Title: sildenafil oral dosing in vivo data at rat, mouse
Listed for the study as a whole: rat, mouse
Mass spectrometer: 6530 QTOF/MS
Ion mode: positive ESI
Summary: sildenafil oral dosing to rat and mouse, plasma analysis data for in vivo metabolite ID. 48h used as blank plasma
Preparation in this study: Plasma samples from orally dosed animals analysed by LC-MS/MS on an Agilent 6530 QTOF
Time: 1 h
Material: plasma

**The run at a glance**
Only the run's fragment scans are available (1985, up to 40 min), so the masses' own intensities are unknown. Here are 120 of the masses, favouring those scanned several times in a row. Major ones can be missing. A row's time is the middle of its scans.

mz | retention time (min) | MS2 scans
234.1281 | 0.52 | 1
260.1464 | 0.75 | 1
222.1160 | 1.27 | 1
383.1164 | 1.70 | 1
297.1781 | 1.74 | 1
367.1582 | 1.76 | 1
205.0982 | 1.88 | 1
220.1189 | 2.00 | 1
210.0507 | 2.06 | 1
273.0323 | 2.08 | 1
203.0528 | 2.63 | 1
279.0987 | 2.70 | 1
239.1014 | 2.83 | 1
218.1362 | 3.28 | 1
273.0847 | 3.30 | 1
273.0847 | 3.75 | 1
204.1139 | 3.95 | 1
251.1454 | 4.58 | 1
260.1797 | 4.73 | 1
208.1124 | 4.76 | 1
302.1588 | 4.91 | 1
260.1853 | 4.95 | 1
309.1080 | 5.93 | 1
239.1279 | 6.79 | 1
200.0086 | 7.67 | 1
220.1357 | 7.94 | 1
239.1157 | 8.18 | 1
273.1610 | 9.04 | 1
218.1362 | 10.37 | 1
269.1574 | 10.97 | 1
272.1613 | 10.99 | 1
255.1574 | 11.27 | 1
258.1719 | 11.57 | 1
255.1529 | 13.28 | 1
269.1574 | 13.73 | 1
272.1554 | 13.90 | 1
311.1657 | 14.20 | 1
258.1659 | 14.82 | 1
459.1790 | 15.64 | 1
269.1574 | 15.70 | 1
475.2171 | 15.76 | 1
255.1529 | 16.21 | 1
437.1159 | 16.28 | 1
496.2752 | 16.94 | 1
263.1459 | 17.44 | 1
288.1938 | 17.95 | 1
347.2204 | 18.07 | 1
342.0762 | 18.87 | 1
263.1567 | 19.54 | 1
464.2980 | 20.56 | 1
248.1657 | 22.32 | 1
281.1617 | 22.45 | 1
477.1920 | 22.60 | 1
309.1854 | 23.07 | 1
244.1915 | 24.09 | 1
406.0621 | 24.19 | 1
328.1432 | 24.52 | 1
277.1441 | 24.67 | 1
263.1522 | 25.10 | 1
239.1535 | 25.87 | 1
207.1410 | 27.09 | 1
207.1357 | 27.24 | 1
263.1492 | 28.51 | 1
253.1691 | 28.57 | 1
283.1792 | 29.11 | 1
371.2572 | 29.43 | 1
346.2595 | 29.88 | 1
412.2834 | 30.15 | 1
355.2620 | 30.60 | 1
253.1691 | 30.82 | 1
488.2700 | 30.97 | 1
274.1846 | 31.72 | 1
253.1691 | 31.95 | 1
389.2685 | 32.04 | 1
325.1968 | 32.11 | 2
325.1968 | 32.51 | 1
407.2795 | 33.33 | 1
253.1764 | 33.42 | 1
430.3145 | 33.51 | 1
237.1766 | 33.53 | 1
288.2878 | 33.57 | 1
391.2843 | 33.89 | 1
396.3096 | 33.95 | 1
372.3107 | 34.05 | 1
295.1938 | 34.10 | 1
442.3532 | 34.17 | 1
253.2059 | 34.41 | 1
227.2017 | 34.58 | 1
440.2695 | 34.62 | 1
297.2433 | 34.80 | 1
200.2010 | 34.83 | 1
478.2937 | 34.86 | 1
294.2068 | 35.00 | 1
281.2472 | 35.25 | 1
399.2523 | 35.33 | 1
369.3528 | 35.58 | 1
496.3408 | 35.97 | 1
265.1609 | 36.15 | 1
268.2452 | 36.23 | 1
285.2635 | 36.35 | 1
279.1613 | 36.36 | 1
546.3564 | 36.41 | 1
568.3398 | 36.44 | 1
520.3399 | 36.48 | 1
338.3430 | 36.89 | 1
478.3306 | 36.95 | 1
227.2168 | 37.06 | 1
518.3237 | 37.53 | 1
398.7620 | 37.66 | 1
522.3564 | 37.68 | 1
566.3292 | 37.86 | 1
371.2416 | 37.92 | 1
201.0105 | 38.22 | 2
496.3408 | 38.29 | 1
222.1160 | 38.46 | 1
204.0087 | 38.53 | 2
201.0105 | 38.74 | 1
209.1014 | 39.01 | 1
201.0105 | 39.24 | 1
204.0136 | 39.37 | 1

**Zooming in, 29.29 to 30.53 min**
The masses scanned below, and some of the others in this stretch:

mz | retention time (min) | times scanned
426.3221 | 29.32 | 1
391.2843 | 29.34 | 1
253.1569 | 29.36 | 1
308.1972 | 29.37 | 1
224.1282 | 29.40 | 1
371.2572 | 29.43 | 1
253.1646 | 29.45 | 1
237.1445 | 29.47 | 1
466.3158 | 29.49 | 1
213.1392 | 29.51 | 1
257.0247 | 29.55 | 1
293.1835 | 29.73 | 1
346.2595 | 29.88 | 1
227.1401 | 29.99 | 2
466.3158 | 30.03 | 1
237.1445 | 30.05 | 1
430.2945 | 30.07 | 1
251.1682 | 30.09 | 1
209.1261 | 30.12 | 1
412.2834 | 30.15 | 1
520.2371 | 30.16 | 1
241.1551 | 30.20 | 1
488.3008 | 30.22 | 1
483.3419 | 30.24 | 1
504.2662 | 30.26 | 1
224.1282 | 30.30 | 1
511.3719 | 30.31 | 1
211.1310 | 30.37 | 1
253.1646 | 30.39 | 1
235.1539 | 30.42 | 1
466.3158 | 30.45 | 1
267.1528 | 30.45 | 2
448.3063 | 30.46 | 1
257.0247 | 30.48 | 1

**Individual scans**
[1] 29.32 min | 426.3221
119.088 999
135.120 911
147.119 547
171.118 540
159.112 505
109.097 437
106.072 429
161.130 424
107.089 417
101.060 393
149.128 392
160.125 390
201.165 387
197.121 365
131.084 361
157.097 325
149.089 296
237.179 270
Tentative composition C24H44NO5+. Much of the strong signal is not assigned to this ion.

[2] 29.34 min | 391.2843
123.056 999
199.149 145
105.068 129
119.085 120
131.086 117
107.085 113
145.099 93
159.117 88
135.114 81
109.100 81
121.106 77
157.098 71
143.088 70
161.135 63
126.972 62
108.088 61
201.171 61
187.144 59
Tentative composition C24H39O4+. Much of the strong signal is not assigned to this ion.

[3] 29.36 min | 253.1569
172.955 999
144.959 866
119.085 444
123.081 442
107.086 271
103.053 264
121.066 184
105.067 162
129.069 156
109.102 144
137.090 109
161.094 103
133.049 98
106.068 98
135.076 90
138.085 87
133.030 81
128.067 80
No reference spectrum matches. No confident formula.

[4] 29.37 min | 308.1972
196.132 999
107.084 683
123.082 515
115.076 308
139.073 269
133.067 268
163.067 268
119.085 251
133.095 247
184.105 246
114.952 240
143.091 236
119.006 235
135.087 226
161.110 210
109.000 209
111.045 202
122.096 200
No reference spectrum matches. No confident formula. By mass alone: 122.096 C8H12N+, 115.076 C6H11O2+.

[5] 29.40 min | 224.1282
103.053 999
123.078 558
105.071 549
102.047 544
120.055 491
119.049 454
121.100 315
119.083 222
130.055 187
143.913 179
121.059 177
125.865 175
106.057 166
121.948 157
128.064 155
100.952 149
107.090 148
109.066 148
Tentative composition C12H18NO3+.

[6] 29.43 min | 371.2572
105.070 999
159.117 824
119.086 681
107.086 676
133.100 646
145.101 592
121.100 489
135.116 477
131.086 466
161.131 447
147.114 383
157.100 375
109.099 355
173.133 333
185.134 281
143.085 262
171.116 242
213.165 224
Tentative composition C24H35O3+. (p = 0.80).
Assigned peaks: 213.165 C16H21+ | 185.134 C14H17+ | 173.133 C13H17+ | 171.116 C13H15+ | 159.117 C12H15+ | 145.101 C11H13+ | 143.085 C11H11+ | 133.100 C10H13+ | 131.086 C10H11+ | 119.086 C9H11+ | 107.086 C8H11+ | 105.070 C8H9+

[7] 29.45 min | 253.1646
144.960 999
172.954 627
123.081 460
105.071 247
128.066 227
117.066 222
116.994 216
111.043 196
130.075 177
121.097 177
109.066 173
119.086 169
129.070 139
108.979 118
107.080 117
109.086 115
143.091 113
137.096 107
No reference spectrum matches. No confident formula. By mass alone: 121.097 C4H13N2O2+, 117.066 C4H9N2O2+.

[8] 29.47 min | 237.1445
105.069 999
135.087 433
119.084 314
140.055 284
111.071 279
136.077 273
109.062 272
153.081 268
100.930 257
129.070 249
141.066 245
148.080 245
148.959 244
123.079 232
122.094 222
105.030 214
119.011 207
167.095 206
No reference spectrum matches. No confident formula.

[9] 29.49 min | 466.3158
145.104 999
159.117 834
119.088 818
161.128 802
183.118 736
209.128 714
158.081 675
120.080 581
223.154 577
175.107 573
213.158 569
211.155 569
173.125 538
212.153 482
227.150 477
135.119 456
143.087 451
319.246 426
Composition C26H44NO6+; not identified further. A better scan would help confirm this. Much of the strong signal is not assigned to this ion.

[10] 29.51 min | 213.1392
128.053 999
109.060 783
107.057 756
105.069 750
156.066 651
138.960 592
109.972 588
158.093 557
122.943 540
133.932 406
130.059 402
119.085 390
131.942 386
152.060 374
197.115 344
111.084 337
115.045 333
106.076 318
Tentative composition C14H17N2+. The call may need more than this one scan. Much of the strong signal is not assigned to this ion.

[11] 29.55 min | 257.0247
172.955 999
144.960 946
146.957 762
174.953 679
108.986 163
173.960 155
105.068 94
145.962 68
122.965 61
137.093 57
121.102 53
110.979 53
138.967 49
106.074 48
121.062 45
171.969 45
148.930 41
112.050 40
Reads as inorganic or metal-containing ion. (p = 0.80)

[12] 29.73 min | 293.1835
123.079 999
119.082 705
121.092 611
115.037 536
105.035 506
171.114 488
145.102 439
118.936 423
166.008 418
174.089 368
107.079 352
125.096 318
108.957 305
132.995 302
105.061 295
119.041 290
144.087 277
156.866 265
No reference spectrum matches. No confident formula. By mass alone: 125.096 C8H13O+.

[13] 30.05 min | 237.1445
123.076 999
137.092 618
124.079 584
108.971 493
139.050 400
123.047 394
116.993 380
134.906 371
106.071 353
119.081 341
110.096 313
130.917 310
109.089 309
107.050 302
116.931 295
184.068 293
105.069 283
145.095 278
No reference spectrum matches. No confident formula.

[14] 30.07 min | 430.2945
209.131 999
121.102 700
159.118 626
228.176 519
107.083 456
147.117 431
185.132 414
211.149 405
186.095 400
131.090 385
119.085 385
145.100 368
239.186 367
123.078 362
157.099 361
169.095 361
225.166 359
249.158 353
Composition C26H40NO4+; not identified further. A better scan would help confirm this.

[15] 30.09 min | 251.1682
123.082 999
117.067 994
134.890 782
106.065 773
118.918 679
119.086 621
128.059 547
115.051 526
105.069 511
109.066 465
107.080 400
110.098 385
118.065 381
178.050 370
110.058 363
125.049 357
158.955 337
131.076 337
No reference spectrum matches. No confident formula.

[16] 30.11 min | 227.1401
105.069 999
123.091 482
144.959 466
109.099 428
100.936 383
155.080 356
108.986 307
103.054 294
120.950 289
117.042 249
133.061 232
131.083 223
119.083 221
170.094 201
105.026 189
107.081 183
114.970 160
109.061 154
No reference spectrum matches. No confident formula. By mass alone: 107.081 C3H11N2O2+, 103.054 C8H7+.

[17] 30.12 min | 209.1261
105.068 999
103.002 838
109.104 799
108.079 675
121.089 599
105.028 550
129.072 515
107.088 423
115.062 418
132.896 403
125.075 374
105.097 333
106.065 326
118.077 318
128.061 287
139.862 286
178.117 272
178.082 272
Possibly a dimer of the ion at 105.068. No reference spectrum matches. No confident formula.

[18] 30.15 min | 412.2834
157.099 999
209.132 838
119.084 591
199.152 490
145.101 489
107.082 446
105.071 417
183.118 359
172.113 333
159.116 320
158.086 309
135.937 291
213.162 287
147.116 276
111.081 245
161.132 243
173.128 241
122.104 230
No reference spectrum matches. No confident formula. By mass alone: 111.081 C7H11O+.

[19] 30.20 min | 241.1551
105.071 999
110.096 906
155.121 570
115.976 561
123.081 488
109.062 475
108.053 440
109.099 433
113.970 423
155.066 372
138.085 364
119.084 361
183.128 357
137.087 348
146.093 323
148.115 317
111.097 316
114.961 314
Tentative composition C12H21N2O3+. Much of the strong signal is not assigned to this ion.

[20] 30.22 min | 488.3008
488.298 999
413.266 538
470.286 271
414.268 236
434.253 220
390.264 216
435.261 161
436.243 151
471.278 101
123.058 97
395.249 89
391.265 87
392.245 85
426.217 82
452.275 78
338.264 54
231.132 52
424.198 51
Tentative composition C26H43NNaO6+. A better scan would help confirm this.

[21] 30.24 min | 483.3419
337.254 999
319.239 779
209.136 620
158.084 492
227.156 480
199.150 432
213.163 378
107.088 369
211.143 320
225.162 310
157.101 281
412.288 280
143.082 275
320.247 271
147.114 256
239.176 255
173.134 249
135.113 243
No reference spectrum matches. No confident formula. By mass alone: 157.101 C12H13+, 143.082 C6H11N2O2+, 135.113 C5H15N2O2+.

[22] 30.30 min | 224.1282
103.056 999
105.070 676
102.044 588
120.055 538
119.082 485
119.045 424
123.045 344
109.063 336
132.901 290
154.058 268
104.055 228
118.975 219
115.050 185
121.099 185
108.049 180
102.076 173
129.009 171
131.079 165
Tentative composition C12H18NO3+. A better scan would help confirm this. Much of the strong signal is not assigned to this ion.

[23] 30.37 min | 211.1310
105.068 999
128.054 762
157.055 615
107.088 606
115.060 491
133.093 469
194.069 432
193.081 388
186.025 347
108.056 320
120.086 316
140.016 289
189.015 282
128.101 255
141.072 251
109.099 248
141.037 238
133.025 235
Tentative composition C10H20NaO3+. Much of the strong signal is not assigned to this ion.

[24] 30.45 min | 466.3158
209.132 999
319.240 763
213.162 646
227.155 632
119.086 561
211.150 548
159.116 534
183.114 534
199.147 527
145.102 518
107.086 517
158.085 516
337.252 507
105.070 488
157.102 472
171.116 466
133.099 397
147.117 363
Composition C26H44NO6+; not identified further. A better scan would help confirm this.

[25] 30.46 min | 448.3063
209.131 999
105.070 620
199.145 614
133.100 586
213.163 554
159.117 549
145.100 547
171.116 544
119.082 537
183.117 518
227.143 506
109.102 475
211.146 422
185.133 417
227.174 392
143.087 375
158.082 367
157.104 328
Composition C26H42NO5+; not identified further. A better scan would help confirm this.

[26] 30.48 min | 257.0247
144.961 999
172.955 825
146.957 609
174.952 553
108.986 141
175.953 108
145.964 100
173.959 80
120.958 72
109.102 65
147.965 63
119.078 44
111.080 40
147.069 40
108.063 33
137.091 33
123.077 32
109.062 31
Reads as inorganic or metal-containing ion. (p = 0.80)

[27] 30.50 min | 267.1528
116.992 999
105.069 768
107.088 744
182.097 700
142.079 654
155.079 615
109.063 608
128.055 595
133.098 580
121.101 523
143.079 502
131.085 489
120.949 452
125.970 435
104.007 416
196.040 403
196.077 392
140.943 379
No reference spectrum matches. No confident formula. By mass alone: 121.101 C9H13+, 105.069 C8H9+.

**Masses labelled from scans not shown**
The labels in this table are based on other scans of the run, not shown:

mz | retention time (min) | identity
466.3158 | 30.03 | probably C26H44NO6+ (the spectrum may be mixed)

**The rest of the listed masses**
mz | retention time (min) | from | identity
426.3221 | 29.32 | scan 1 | tentatively C24H44NO5+ (the spectrum may be mixed)
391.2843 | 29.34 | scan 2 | tentatively C24H39O4+ (the spectrum may be mixed)
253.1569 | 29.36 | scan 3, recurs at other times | not assigned (perhaps background, or a peak's tail)
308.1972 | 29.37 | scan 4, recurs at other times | not assigned (perhaps background, or a peak's tail)
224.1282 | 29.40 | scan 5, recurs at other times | tentatively C12H18NO3+ (perhaps background, or a peak's tail)
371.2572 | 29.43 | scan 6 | tentatively C24H35O3+
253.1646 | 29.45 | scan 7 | not assigned
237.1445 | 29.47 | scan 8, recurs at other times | not assigned (perhaps background, or a peak's tail)
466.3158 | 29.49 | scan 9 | probably C26H44NO6+ (the spectrum may be mixed)
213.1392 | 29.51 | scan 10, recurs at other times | tentatively C14H17N2+ (the spectrum may be mixed) (perhaps background, or a peak's tail)
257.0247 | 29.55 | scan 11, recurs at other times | probably an inorganic or metal-containing ion (perhaps background, or a peak's tail)
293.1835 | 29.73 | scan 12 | not assigned
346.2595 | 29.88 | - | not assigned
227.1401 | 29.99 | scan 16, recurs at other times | not assigned (perhaps background, or a peak's tail)
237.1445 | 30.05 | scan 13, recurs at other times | not assigned (perhaps background, or a peak's tail)
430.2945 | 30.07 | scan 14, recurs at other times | probably C26H40NO4+ (perhaps background, or a peak's tail)
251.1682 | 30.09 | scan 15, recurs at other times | not assigned (perhaps background, or a peak's tail)
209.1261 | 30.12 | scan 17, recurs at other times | not assigned (perhaps background, or a peak's tail)
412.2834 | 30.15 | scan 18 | not assigned
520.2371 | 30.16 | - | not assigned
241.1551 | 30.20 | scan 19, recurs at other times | tentatively C12H21N2O3+ (the spectrum may be mixed) (perhaps background, or a peak's tail)
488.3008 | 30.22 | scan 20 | tentatively C26H43NNaO6+
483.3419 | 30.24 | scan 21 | not assigned
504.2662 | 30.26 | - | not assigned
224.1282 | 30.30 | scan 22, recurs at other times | tentatively C12H18NO3+ (the spectrum may be mixed) (perhaps background, or a peak's tail)
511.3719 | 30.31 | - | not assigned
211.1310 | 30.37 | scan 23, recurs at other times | tentatively C10H20NaO3+ (the spectrum may be mixed) (perhaps background, or a peak's tail)
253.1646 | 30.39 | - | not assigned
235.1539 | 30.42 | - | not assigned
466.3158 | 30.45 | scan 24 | probably C26H44NO6+
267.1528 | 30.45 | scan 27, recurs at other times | not assigned (perhaps background, or a peak's tail)
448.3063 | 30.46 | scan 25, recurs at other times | probably C26H42NO5+ (perhaps background, or a peak's tail)
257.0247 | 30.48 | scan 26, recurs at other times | probably an inorganic or metal-containing ion (perhaps background, or a peak's tail)